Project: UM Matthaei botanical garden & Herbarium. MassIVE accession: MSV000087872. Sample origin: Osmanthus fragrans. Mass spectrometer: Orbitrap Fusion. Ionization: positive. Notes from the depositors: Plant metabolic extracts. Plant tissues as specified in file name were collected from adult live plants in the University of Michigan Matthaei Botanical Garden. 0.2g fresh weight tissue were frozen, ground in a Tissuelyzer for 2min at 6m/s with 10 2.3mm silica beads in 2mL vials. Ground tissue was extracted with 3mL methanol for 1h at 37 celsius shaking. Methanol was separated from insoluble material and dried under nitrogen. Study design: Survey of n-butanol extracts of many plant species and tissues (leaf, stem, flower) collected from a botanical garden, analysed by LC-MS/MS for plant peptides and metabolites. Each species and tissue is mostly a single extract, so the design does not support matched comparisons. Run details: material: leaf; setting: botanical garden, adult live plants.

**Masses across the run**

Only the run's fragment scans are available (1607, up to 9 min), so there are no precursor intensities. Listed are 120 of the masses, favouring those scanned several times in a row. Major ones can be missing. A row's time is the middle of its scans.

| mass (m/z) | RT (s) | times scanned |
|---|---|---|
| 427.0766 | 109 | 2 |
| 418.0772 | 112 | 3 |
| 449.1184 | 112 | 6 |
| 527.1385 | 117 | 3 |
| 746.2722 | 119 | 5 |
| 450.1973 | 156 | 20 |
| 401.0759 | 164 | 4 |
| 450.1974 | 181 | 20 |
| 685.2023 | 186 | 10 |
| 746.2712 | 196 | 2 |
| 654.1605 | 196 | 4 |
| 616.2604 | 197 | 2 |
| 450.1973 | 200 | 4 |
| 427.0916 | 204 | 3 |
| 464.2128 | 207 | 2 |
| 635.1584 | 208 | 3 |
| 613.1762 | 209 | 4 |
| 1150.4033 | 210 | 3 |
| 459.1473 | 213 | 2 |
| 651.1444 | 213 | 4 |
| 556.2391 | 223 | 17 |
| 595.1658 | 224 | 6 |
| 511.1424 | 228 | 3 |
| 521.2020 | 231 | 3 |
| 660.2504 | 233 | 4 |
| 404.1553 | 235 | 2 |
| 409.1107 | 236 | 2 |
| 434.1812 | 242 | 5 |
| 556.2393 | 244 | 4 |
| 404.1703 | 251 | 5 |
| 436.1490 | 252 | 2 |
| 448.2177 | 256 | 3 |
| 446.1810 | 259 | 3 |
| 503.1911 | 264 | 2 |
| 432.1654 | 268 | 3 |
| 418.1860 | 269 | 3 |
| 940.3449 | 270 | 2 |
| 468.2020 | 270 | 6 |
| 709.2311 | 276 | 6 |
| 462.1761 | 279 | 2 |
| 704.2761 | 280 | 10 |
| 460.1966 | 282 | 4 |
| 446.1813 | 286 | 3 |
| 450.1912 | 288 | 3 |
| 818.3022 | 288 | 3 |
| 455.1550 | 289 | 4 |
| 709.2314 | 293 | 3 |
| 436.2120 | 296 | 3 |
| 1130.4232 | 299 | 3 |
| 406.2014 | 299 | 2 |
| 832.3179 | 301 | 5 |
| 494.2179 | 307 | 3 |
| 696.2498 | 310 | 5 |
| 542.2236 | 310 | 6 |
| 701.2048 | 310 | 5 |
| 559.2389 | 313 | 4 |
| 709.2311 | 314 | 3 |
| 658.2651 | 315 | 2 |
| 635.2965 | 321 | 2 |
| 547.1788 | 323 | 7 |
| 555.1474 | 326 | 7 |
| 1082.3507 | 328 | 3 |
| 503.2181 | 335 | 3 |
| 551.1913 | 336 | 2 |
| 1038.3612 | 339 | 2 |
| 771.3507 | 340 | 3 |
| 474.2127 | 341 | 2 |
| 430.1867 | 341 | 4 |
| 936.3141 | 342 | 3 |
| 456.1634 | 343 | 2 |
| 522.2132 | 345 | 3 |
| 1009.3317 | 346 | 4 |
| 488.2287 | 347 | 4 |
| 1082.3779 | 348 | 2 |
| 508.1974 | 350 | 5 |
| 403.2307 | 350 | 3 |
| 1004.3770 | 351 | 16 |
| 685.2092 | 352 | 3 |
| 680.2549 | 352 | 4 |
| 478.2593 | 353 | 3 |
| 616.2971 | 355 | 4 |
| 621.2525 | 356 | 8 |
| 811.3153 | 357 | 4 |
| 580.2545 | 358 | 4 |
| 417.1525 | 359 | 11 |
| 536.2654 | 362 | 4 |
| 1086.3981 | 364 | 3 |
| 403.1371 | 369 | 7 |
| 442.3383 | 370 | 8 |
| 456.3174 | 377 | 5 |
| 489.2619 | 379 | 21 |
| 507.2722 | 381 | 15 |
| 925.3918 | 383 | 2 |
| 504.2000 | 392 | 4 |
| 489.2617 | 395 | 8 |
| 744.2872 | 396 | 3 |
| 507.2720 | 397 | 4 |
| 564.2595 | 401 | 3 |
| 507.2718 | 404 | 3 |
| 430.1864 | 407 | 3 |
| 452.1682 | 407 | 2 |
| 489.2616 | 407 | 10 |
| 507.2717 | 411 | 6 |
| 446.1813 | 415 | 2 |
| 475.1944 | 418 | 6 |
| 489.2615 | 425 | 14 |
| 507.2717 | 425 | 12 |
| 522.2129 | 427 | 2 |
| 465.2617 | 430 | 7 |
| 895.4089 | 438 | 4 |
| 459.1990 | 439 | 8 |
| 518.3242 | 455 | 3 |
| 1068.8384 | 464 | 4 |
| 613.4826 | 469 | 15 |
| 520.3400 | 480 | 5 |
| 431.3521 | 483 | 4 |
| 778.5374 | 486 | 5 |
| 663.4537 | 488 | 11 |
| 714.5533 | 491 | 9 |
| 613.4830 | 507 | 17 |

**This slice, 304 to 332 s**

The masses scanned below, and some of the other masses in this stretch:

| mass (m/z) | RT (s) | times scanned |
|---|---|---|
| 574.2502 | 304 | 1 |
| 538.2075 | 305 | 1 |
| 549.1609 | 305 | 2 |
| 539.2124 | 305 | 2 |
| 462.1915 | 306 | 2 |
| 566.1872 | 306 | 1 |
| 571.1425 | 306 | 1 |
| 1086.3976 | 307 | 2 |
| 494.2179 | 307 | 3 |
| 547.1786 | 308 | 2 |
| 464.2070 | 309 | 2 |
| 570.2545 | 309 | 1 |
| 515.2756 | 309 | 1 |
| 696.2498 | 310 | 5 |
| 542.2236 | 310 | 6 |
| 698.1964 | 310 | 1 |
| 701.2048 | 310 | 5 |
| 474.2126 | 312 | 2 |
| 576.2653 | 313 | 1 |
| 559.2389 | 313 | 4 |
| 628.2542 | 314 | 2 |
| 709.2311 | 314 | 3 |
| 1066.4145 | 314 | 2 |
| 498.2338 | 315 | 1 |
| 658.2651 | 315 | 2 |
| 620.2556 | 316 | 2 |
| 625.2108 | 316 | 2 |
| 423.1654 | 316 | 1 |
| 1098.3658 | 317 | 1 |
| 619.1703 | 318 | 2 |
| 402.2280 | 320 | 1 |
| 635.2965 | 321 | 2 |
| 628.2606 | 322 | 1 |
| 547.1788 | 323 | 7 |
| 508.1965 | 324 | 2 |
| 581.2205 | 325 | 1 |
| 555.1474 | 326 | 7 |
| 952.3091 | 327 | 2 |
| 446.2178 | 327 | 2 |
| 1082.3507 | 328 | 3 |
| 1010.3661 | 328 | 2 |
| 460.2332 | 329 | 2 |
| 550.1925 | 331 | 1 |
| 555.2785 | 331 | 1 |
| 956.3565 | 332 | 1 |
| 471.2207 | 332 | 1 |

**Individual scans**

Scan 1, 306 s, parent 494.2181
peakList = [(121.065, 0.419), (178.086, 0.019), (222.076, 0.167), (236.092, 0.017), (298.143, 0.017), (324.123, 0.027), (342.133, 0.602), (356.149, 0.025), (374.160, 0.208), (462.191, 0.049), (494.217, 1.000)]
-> Best ion formula, uncertain: C28H32NO7+. Estimated probability 0.51.
Peaks: 494.217: precursor | 462.191: C27H28NO6+ (CH4O lost) | 374.160: C20H24NO6+ (C8H8O lost) | 356.149: C20H22NO5+ (C8H10O2 lost) | 342.133: C19H20NO5+ (C9H12O2 lost) | 324.123: C19H18NO4+ (C9H14O3 lost) | 222.076: C11H12NO4+ | 121.065: C8H9O+

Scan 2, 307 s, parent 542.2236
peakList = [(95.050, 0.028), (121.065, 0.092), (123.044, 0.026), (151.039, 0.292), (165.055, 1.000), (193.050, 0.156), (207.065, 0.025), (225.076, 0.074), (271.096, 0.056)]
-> Tentatively Ligstroside, CC=C1C(OC2OC(CO)C(O)C(O)C2O)OC=C(C(=O)OC)C1CC(=O)OCCc1ccc(O)cc1 or a related isomer (C25H32O12, [M+NH4]+). Estimated probability 0.52.
Peaks: 271.096: C16H15O4+ | 225.076: C11H13O5+ | 193.050: C10H9O4+ | 165.055: C9H9O3+ | 151.039: C8H7O3+ | 121.065: C8H9O+
Candidates for C25H32O12 [M+NH4]+, with the chance of each: Ligstroside, CC=C1C(OC2OC(CO)C(O)C(O)C2O)OC=C(C(=O)OC)C1CC(=O)OCCc1ccc(O)cc1: 0.24 | CC=C1C(OC2OC(CO)C(O)C(O)C2O)OC=C(C(=O)OC)C1CC(=O)Oc1ccc(CCO)cc1: 0.09 | other: 0.67

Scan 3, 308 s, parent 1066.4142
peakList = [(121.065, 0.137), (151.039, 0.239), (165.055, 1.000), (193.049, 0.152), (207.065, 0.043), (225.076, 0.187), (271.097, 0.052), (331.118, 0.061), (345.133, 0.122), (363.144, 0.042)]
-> Elutes with scan 2, and the two masses fit one molecule, C25H32O12, as [M+NH4]+ there and [2M+NH4]+ here. So this ion is probably C50H68NO24+.
Peaks: 363.144: C19H23O7+ | 345.133: C19H21O6+ | 331.118: C18H19O6+ | 271.097: C16H15O4+ | 225.076: C11H13O5+ | 207.065: C11H11O4+ | 193.049: C10H9O4+ | 165.055: C9H9O3+ | 151.039: C8H7O3+ | 121.065: C8H9O+

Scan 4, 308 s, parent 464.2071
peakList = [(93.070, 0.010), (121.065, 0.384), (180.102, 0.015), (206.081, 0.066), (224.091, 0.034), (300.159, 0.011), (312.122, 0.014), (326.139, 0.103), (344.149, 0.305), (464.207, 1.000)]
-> Best ion formula, uncertain: C27H30NO6+. Estimated probability 0.65.
Peaks: 464.207: precursor | 344.149: C19H22NO5+ (C8H8O lost) | 326.139: C19H20NO4+ (C8H10O2 lost) | 224.091: C11H14NO4+ | 206.081: C11H12NO3+ | 121.065: C8H9O+

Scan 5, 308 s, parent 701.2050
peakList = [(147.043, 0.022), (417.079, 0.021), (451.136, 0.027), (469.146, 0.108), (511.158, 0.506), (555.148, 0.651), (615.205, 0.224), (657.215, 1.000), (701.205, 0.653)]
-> Likely formula C32H38O16 ([M+Na]+, ion C32H38NaO16+). Estimated probability 0.98.
Peaks: 701.205: precursor | 657.215: C31H38NaO14+ (CO2 lost) | 615.205: C29H36NaO13+ (C3H2O3 lost) | 555.148: C26H28NaO12+ (C6H10O4 lost) | 511.158: C25H28NaO10+ (C7H10O6 lost) | 469.146: C23H26NaO9+

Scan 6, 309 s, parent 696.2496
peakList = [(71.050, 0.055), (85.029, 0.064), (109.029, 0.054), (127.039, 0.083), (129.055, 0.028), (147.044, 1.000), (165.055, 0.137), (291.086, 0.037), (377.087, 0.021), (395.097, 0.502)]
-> Comes out with scan 5, and together they fit one molecule, C32H38O16, as [M+Na]+ there and [M+NH4]+ here. So this ion is probably C32H42NO16+.
Peaks: 395.097: C18H19O10+ | 165.055: C9H9O3+ | 147.044: C9H7O2+ | 127.039: C6H7O3+ | 109.029: C6H5O2+ | 85.029: C4H5O2+ | 71.050: C4H7O+

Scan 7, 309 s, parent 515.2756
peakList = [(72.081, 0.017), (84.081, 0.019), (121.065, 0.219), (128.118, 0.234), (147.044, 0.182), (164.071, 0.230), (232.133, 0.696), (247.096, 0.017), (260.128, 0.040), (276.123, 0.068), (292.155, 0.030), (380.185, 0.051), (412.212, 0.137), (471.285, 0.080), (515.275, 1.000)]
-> Losses from the precursor: CO2 to 471.285. Small ions: 128.118 C6H14N3+, 121.065 C8H9O+.

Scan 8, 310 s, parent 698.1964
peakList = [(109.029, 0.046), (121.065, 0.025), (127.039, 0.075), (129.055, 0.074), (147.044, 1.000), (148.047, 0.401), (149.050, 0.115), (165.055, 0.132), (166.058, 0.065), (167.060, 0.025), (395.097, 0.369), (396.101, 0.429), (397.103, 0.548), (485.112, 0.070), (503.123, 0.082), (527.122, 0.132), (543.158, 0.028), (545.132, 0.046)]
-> Small ions: 129.055 C6H9O3+, 127.039 C6H7O3+. Tentative formulas, best first: C34H33N3NaO12+ 0.17.

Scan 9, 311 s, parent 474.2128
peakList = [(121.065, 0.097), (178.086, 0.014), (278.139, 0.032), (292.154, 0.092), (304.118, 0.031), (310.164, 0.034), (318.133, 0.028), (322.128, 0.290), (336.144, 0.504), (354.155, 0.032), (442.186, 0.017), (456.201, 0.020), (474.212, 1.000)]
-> Best ion formula, uncertain: C25H32NO8+. Estimated probability 0.59.
Peaks: 474.212: precursor | 354.155: C17H24NO7+ (C8H8O lost) | 336.144: C17H22NO6+ (C8H10O2 lost) | 322.128: C16H20NO6+ (C9H12O2 lost) | 318.133: C17H20NO5+ (C8H12O3 lost) | 310.164: C16H24NO5+ (C9H8O3 lost) | 304.118: C16H18NO5+ (C9H14O3 lost) | 292.154: C16H22NO4+ (C9H10O4 lost) | 278.139: C15H20NO4+ (C10H12O4 lost) | 121.065: C8H9O+

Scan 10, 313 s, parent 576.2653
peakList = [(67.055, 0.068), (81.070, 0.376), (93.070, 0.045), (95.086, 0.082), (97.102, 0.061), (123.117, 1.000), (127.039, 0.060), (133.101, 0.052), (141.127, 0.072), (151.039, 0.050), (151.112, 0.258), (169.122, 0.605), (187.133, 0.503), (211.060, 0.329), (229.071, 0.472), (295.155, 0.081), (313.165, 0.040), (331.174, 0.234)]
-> Likely formula C26H38O13 ([M+NH4]+, ion C26H42NO13+). Estimated probability 0.98.
Peaks: 331.174: C16H27O7+ | 313.165: C16H25O6+ | 295.155: C16H23O5+ | 229.071: C10H13O6+ | 211.060: C10H11O5+ | 187.133: C10H19O3+ | 169.122: C10H17O2+ | 151.112: C10H15O+ | 151.039: C8H7O3+ | 141.127: C9H17O+ | 133.101: C10H13+ | 127.039: C6H7O3+ | 123.117: C9H15+ | 97.102: C7H13+ | 95.086: C7H11+ | 93.070: C7H9+ | 81.070: C6H9+ | 67.055: C5H7+

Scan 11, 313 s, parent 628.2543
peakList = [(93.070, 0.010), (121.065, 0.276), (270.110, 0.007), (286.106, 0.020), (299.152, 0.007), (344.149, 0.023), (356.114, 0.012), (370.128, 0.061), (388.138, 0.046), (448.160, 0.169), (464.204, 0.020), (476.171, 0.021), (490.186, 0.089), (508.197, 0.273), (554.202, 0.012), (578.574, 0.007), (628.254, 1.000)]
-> Tentative formulas, best first: C36H38NO9+ 0.64. Assuming C36H38NO9+: assigned product ions: 508.197 C28H30NO8+, 490.186 C28H28NO7+, 476.171 C27H26NO7+, 448.160 C22H26NO9+, 388.138 C20H22NO7+, 370.128 C20H20NO6+, 356.114 C19H18NO6+, 344.149 C19H22NO5+, 121.065 C8H9O+.

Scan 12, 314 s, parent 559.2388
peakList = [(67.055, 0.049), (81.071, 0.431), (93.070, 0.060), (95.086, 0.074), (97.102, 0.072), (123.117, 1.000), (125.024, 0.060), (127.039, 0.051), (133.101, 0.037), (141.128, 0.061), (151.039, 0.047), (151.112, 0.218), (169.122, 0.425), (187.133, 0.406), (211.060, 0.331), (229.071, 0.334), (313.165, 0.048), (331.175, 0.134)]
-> Comes out with scan 10, and together they fit one molecule, C26H38O13, as [M+NH4]+ there and [M+H]+ here. That would make the ion C26H39O13+.
Peaks: 331.175: C16H27O7+ | 313.165: C16H25O6+ | 229.071: C10H13O6+ | 211.060: C10H11O5+ | 187.133: C10H19O3+ | 169.122: C10H17O2+ | 151.112: C10H15O+ | 151.039: C8H7O3+ | 141.128: C9H17O+ | 127.039: C6H7O3+ | 125.024: C6H5O3+ | 123.117: C9H15+ | 97.102: C7H13+ | 95.086: C7H11+ | 93.070: C7H9+ | 81.071: C6H9+ | 67.055: C5H7+

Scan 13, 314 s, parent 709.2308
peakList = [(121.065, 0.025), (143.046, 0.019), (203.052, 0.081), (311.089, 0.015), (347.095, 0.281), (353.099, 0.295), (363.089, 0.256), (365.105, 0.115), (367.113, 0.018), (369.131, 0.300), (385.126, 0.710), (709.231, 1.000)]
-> Formula C31H42O17, ion [M+Na]+. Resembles Excelside b (CC=C1C(OC2OC(COC3OC(CO)C(O)C(O)C3O)C(O)C(O)C2O)OC=C(C(=O)OC)C1CC(=O)OCCc1ccc(O)cc1) but not peak for peak; possibly an isomer.
Peaks: 709.231: precursor | 385.126: C19H22NaO7+ | 369.131: C19H22NaO6+ | 367.113: C28H15O+ | 365.105: C12H22NaO11+ | 363.089: C12H20NaO11+ | 353.099: C18H18NaO6+ | 347.095: C12H20NaO10+ | 203.052: C6H12NaO6+ | 143.046: C8H8NaO+ | 121.065: C8H9O+

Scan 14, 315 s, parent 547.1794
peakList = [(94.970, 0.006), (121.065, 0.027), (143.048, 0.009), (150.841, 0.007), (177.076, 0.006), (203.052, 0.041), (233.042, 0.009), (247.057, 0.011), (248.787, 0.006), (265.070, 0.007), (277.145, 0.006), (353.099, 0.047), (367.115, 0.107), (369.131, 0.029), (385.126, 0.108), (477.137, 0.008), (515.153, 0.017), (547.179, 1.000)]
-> Likely formula C25H32O12 ([M+Na]+, ion C25H32NaO12+). Estimated probability 0.92. Class: Prenol lipids.
Peaks: 547.179: precursor | 515.153: C24H28NaO11+ (CH4O lost) | 477.137: C21H26NaO11+ (C4H6O lost) | 385.126: C19H22NaO7+ (C6H10O5 lost) | 369.131: C19H22NaO6+ (C6H10O6 lost) | 367.115: C19H20NaO6+ (C6H12O6 lost) | 353.099: C18H18NaO6+ (C7H14O6 lost) | 265.070: C13H13O6+ | 247.057: C11H12NaO5+ | 233.042: C10H10NaO5+ | 203.052: C6H12NaO6+ | 177.076: C7H13O5+ | 143.048: C8H8NaO+ | 121.065: C8H9O+
Candidates for C25H32O12 [M+Na]+, with the chance of each: Ligstroside, CC=C1C(OC2OC(CO)C(O)C(O)C2O)OC=C(C(=O)OC)C1CC(=O)OCCc1ccc(O)cc1: 0.50 | CC=C1C(OC2OC(CO)C(O)C(O)C2O)OC=C(C(=O)OC)C1CC(=O)Oc1ccccc1CCO: 0.04 | other: 0.46

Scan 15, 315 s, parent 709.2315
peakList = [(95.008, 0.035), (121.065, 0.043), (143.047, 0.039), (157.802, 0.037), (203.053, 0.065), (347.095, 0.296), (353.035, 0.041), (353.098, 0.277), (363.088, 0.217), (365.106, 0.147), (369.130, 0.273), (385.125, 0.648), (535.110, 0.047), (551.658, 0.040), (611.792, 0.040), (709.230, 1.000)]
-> [M+Na]+ of C31H42O17: Excelside b, CC=C1C(OC2OC(COC3OC(CO)C(O)C(O)C3O)C(O)C(O)C2O)OC=C(C(=O)OC)C1CC(=O)OCCc1ccc(O)cc1, or an isomer much like it. Estimated probability 0.92.
Peaks: 709.230: precursor | 385.125: C19H22NaO7+ | 369.130: C19H22NaO6+ | 365.106: C12H22NaO11+ | 363.088: C21H15O6+ | 347.095: C12H20NaO10+ | 203.053: C6H12NaO6+ | 143.047: C8H8NaO+ | 121.065: C8H9O+
Candidates for C31H42O17 [M+Na]+, with the chance of each: Excelside b, CC=C1C(OC2OC(COC3OC(CO)C(O)C(O)C3O)C(O)C(O)C2O)OC=C(C(=O)OC)C1CC(=O)OCCc1ccc(O)cc1: 0.16 | CC=C1C(OC2OC(CO)C(O)C(OC3OC(CO)C(O)C(O)C3O)C2O)OC=C(C(=O)OC)C1CC(=O)OCCc1ccc(O)cc1: 0.13 | other: 0.71

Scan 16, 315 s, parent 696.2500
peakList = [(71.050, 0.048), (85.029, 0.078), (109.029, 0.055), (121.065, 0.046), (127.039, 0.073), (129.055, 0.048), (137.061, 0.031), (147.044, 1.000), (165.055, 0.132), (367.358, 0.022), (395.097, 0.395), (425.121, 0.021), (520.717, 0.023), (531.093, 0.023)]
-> Elutes with scan 5, and the two masses fit one molecule, C32H38O16, as [M+Na]+ there and [M+NH4]+ here. So this ion is probably C32H42NO16+.
Peaks: 395.097: C18H19O10+ | 165.055: C9H9O3+ | 147.044: C9H7O2+ | 129.055: C6H9O3+ | 127.039: C6H7O3+ | 121.065: C8H9O+ | 109.029: C6H5O2+ | 85.029: C4H5O2+ | 71.050: C4H7O+

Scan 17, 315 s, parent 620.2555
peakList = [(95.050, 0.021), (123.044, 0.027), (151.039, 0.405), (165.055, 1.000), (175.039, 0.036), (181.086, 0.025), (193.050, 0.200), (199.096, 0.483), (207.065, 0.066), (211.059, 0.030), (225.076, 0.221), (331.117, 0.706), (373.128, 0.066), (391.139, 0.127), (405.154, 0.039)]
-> Likely formula C27H38O15 ([M+NH4]+, ion C27H42NO15+). Estimated probability 0.99. Class: Prenol lipids.
Peaks: 331.117: C18H19O6+ | 225.076: C11H13O5+ | 207.065: C11H11O4+ | 199.096: C10H15O4+ | 193.050: C10H9O4+ | 165.055: C9H9O3+ | 151.039: C8H7O3+
Candidates for C27H38O15 [M+NH4]+, with the chance of each: CC=C1C(OC2OC(CO)C(O)C(O)C2O)OC=C(C(=O)OC)C1CC(=O)OCC(C(=O)O)C1CCC(C)C1C(=O)O: 0.38 | other: 0.62

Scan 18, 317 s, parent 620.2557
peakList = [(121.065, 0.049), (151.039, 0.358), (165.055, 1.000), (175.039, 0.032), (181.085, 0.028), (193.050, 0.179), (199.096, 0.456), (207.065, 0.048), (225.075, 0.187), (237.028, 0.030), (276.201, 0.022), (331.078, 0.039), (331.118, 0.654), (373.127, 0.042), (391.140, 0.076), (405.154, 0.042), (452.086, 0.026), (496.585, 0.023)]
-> Likely formula C27H38O15 ([M+NH4]+, ion C27H42NO15+). Estimated probability 0.99. Class: Prenol lipids.
Peaks: 331.118: C18H19O6+ | 225.075: C11H13O5+ | 207.065: C11H11O4+ | 199.096: C10H15O4+ | 193.050: C10H9O4+ | 165.055: C9H9O3+ | 151.039: C8H7O3+ | 121.065: C8H9O+
Candidates for C27H38O15 [M+NH4]+, with the chance of each: CC=C1C(OC2OC(CO)C(O)C(O)C2O)OC=C(C(=O)OC)C1CC(=O)OCC(C(=O)O)C1CCC(C)C1C(=O)O: 0.38 | other: 0.62

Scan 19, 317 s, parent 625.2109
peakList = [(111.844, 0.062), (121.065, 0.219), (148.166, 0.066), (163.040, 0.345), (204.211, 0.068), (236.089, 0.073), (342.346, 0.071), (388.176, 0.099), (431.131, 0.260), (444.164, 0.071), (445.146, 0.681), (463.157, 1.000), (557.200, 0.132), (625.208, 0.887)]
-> Comes out with scan 17, and the two masses fit one molecule, C27H38O15, as [M+NH4]+ there and [M+Na]+ here. The ion is then C27H38NaO15+.
Peaks: 625.208: precursor | 463.157: C21H28NaO10+ (C6H10O5 lost) | 445.146: C21H26NaO9+ (C6H12O6 lost) | 431.131: C20H24NaO9+ (C7H14O6 lost) | 163.040: C9H7O3+ | 121.065: C8H9O+
Candidates for C27H38O15 [M+Na]+, with the chance of each: CC=C1C(OC2OC(CO)C(O)C(O)C2O)OC=C(C(=O)OC)C1CC(=O)OCC(C(=O)O)C1CCC(C)C1C(=O)O: 0.32 | other: 0.68

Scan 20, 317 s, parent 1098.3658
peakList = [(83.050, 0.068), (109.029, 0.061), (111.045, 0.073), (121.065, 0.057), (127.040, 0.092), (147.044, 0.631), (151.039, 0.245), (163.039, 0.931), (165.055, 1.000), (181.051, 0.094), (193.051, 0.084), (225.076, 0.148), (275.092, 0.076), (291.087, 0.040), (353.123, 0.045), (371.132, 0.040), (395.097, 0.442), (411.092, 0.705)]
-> Small ions: 127.040 C6H7O3+, 121.065 C8H9O+.

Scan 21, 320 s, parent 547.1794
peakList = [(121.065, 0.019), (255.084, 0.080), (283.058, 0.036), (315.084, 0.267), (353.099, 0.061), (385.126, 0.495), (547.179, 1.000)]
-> Likely formula C25H32O12 ([M+Na]+, ion C25H32NaO12+). Estimated probability 0.99.
Peaks: 547.179: precursor | 385.126: C19H22NaO7+ (C6H10O5 lost) | 353.099: C18H18NaO6+ (C7H14O6 lost) | 315.084: C15H16NaO6+ | 283.058: C14H12NaO5+ | 255.084: C10H16NaO6+
Candidates for C25H32O12 [M+Na]+, with the chance of each: C=CC1C(OC2OC(CO)C(O)C(O)C2O)OC=C(C(=O)OC)C1CC(=O)OCCc1ccc(O)cc1 (in silico): 0.16 | other: 0.84

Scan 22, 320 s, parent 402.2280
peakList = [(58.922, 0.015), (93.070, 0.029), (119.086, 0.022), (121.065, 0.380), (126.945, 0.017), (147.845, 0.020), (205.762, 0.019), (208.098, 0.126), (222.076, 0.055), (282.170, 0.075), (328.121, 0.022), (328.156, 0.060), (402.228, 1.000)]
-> Best ion formula, uncertain: C23H32NO5+. Estimated probability 0.72.
Peaks: 402.228: precursor | 282.170: C15H24NO4+ (C8H8O lost) | 222.076: C11H12NO4+ (C12H20O lost) | 208.098: C11H14NO3+ (C12H18O2 lost) | 121.065: C8H9O+ | 119.086: C9H11+ | 93.070: C7H9+

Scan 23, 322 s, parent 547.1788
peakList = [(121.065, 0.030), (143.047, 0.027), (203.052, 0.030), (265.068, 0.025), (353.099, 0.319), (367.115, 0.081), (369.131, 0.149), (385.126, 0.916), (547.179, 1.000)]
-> Level 3: related to the [M+Na]+ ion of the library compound, COC(=O)C1=COC(OC2OC(CO)C(O)C(O)C2O)C(=CCOC(=O)C=Cc2ccccc2)C1CC(=O)OCCc1ccc(O)cc1, with -C9H6O2 (-146.0368 Da). 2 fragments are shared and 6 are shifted. So [M+Na]+ of C25H32O12. The scaffold is a hypothesis.
Peaks: 547.179: precursor | 385.126: C19H22NaO7+ (C6H10O5 lost) | 369.131: C19H22NaO6+ (C6H10O6 lost) | 353.099: C18H18NaO6+ (C7H14O6 lost) | 265.068: C11H14NaO6+ | 143.047: C8H8NaO+ | 121.065: C8H9O+

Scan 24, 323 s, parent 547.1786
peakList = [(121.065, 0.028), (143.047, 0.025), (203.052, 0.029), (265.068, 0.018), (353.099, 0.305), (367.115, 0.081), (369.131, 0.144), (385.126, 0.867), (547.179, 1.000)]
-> Level 3: related to the [M+Na]+ ion of a known compound, COC(=O)C1=COC(OC2OC(CO)C(O)C(O)C2O)C(=CCOC(=O)C=Cc2ccccc2)C1CC(=O)OCCc1ccc(O)cc1, with -C9H6O2 (-146.0368 Da). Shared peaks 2, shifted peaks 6. Formula C25H32O12, [M+Na]+. The link is tentative.
Peaks: 547.179: precursor | 385.126: C19H22NaO7+ (C6H10O5 lost) | 369.131: C19H22NaO6+ (C6H10O6 lost) | 367.115: C19H20NaO6+ (C6H12O6 lost) | 353.099: C18H18NaO6+ (C7H14O6 lost) | 265.068: C11H14NaO6+ | 143.047: C8H8NaO+ | 121.065: C8H9O+

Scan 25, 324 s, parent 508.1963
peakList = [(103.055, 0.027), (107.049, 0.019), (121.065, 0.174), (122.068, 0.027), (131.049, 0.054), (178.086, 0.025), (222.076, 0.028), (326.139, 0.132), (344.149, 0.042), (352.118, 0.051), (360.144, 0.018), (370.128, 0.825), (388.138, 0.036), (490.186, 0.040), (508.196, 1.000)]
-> Tentative formulas, best first: C20H34N3O10S+ 0.69. If right, neutral C20H33N3O10S, [M+H]+. Assuming C20H34N3O10S+: assigned product ions: 490.186 C20H32N3O9S+, 388.138 C12H26N3O9S+, 370.128 C12H24N3O8S+, 352.118 C12H22N3O7S+, 131.049 C9H7O+, 121.065 C8H9O+.

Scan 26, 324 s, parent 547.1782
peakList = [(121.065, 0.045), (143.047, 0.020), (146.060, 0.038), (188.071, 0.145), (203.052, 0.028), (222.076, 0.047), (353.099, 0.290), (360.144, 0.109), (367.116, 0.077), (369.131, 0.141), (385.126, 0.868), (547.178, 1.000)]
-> Likely formula C25H32O12 ([M+Na]+, ion C25H32NaO12+). Estimated probability 0.96.
Peaks: 547.178: precursor | 385.126: C19H22NaO7+ (C6H10O5 lost) | 369.131: C19H22NaO6+ (C6H10O6 lost) | 367.116: C19H20NaO6+ (C6H12O6 lost) | 353.099: C18H18NaO6+ (C7H14O6 lost) | 121.065: C8H9O+
Candidates for C25H32O12 [M+Na]+, with the chance of each: Ligstroside, CC=C1C(OC2OC(CO)C(O)C(O)C2O)OC=C(C(=O)OC)C1CC(=O)OCCc1ccc(O)cc1: 0.50 | CC=C1C(OC2OC(CO)C(O)C(O)C2O)OC=C(C(=O)OC)C1CC(=O)Oc1ccccc1CCO: 0.04 | other: 0.46

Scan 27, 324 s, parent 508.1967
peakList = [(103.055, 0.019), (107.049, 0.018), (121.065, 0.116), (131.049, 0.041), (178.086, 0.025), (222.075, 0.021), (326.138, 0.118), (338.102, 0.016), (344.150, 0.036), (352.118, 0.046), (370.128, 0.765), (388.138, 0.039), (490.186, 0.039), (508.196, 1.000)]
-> Precursor ion composition C28H30NO8+; no structure assigned.
Peaks: 508.196: precursor | 490.186: C28H28NO7+ (H2O lost) | 388.138: C20H22NO7+ (C8H8O lost) | 370.128: C20H20NO6+ (C8H10O2 lost) | 352.118: C20H18NO5+ (C8H12O3 lost) | 344.150: C19H22NO5+ (C9H8O3 lost) | 326.138: C19H20NO4+ (C9H10O4 lost) | 131.049: C9H7O+ | 121.065: C8H9O+

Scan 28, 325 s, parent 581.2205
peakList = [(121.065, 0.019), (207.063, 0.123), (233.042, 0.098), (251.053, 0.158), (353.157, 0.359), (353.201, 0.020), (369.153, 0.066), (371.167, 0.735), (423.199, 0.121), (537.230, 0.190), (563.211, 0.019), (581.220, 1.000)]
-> Likely formula C26H38O13 ([M+Na]+, ion C26H38NaO13+). Estimated probability 0.97.
Peaks: 581.220: precursor | 537.230: C25H38NaO11+ (CO2 lost) | 423.199: C20H32NaO8+ (C6H6O5 lost) | 371.167: C16H28NaO8+ | 369.153: C16H26NaO8+ | 353.157: C16H26NaO7+ | 251.053: C10H12NaO6+ | 233.042: C10H10NaO5+ | 207.063: C9H12NaO4+
Candidates for C26H38O13 [M+Na]+, with the chance of each: C=CC1C(OC2OC(COC(=O)C(C)=CCCC(C)CCO)C(O)C(O)C2O)OC=C(C(=O)O)C1CC(=O)O: 0.39 | other: 0.61

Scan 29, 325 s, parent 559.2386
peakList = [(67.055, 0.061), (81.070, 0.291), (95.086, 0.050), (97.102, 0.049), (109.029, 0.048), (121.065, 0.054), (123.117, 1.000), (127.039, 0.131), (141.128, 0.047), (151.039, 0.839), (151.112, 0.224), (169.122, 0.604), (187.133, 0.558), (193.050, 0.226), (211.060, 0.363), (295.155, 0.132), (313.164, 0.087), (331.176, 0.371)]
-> This mass peaks at the same time as that of scan 10, and together they fit one molecule, C26H38O13, as [M+NH4]+ there and [M+H]+ here. The ion is then C26H39O13+.
Peaks: 331.176: C16H27O7+ | 313.164: C16H25O6+ | 295.155: C16H23O5+ | 211.060: C10H11O5+ | 193.050: C10H9O4+ | 187.133: C10H19O3+ | 169.122: C10H17O2+ | 151.112: C10H15O+ | 151.039: C8H7O3+ | 141.128: C9H17O+ | 127.039: C6H7O3+ | 123.117: C9H15+ | 121.065: C8H9O+ | 109.029: C6H5O2+ | 97.102: C7H13+ | 95.086: C7H11+ | 81.070: C6H9+ | 67.055: C5H7+

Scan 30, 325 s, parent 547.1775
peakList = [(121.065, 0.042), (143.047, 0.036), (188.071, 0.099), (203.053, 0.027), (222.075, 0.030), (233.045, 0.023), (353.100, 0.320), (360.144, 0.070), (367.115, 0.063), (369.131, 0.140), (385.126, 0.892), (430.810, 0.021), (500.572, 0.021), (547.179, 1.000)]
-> Likely formula C25H32O12 ([M+Na]+, ion C25H32NaO12+). Estimated probability 0.96.
Peaks: 547.179: precursor | 385.126: C19H22NaO7+ (C6H10O5 lost) | 369.131: C19H22NaO6+ (C6H10O6 lost) | 367.115: C19H20NaO6+ (C6H12O6 lost) | 353.100: C18H18NaO6+ (C7H14O6 lost) | 121.065: C8H9O+
Candidates for C25H32O12 [M+Na]+, with the chance of each: Ligstroside, CC=C1C(OC2OC(CO)C(O)C(O)C2O)OC=C(C(=O)OC)C1CC(=O)OCCc1ccc(O)cc1: 0.50 | CC=C1C(OC2OC(CO)C(O)C(O)C2O)OC=C(C(=O)OC)C1CC(=O)Oc1ccccc1CCO: 0.04 | other: 0.46

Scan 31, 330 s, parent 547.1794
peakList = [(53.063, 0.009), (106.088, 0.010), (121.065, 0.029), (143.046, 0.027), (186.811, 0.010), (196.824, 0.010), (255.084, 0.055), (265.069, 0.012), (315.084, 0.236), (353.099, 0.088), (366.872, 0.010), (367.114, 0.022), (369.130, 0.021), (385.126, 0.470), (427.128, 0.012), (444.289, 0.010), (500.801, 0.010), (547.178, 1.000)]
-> Likely formula C25H32O12 ([M+Na]+, ion C25H32NaO12+). Estimated probability 0.98. Class: Prenol lipids.
Peaks: 547.178: precursor | 385.126: C19H22NaO7+ (C6H10O5 lost) | 369.130: C19H22NaO6+ (C6H10O6 lost) | 353.099: C18H18NaO6+ (C7H14O6 lost) | 315.084: C15H16NaO6+ | 255.084: C10H16NaO6+ | 143.046: C8H8NaO+ | 121.065: C8H9O+
Candidates for C25H32O12 [M+Na]+, with the chance of each: C=CC1C(OC2OC(CO)C(O)C(O)C2O)OC=C(C(=O)OC)C1CC(=O)OCCc1ccc(O)cc1 (in silico): 0.16 | other: 0.84

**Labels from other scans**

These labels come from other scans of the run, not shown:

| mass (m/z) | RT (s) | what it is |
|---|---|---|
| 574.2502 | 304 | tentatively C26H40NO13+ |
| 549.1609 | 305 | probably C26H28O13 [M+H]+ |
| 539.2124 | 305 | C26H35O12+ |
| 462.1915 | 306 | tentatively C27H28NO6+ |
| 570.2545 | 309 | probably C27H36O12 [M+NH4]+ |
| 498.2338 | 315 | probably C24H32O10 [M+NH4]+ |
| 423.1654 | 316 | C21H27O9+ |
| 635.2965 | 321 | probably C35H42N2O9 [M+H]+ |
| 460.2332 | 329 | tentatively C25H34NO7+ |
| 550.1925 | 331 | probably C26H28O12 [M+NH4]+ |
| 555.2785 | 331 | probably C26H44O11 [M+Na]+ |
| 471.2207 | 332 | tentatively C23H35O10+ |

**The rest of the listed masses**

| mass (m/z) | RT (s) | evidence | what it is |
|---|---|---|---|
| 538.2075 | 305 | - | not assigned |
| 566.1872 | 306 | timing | probably [M+NH4]+ of the molecule that gives 549.1609 (C26H28O13) |
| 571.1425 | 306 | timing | probably [M+Na]+ of the molecule that gives 549.1609 (C26H28O13) |
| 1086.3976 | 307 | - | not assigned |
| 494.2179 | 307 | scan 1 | tentatively C28H32NO7+ |
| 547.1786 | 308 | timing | probably [M+Na]+ of the molecule that gives 542.2236 (tentatively Ligstroside or an isomer) |
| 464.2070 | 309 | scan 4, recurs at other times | tentatively C27H30NO6+ (perhaps background, or a peak's tail) |
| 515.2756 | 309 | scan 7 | not assigned |
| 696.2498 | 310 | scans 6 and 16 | probably C32H38O16 [M+NH4]+ |
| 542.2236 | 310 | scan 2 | tentatively Ligstroside or an isomer, C25H32O12 [M+NH4]+ |
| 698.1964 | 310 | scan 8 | not assigned |
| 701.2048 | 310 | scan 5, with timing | probably [M+Na]+ of the molecule that gives 696.2498 (C32H38O16) |
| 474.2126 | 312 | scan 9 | tentatively C25H32NO8+ |
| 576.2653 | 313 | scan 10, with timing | probably [M+NH4]+ of the molecule that gives 559.2389 (C26H38O13) |
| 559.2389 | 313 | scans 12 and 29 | probably C26H38O13 [M+H]+ |
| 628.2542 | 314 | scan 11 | not assigned |
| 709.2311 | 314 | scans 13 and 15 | Excelside b or an isomer, C31H42O17 [M+Na]+ |
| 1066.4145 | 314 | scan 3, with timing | probably [2M+NH4]+ of the molecule that gives 542.2236 (tentatively Ligstroside or an isomer) |
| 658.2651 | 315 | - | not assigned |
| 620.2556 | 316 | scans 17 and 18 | probably C27H38O15 [M+NH4]+ |
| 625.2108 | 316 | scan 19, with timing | probably [M+Na]+ of the molecule that gives 620.2556 (C27H38O15) |
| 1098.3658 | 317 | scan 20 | not assigned |
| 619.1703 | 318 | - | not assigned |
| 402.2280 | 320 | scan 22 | tentatively C23H32NO5+ |
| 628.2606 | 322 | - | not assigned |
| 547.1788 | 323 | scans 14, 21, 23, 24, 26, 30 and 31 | probably C25H32O12 [M+Na]+ |
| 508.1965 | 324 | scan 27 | C28H30NO8+ |
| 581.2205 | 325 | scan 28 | probably C26H38O13 [M+Na]+ |
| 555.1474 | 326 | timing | probably [M+Na]+ of the molecule that gives 550.1925 (C26H28O12) |
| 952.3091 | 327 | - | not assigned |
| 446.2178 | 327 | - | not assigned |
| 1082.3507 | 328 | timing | probably [2M+NH4]+ of the molecule that gives 550.1925 (C26H28O12) |
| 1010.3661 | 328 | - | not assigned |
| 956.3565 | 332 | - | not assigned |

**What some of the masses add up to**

- At 305 s, 3 masses probably come from one molecule, C26H28O13: 549.1609 [M+H]+, 571.1425 [M+Na]+ and 566.1872 [M+NH4]+.
- At 310 s, 2 masses probably come from one molecule, C32H38O16: 696.2498 [M+NH4]+ and 701.2048 [M+Na]+.
- At 310 s, 3 masses probably come from one molecule, tentatively Ligstroside or an isomer (C25H32O12): 542.2236 [M+NH4]+, 547.1786 [M+Na]+ and 1066.4145 [2M+NH4]+.
- At 313 s, 2 masses probably come from one molecule, C26H38O13: 559.2389 [M+H]+ and 576.2653 [M+NH4]+.
- At 316 s, 2 masses probably come from one molecule, C27H38O15: 620.2556 [M+NH4]+ and 625.2108 [M+Na]+.
- At 331 s, 3 masses probably come from one molecule, C26H28O12: 550.1925 [M+NH4]+, 555.1474 [M+Na]+ and 1082.3507 [2M+NH4]+.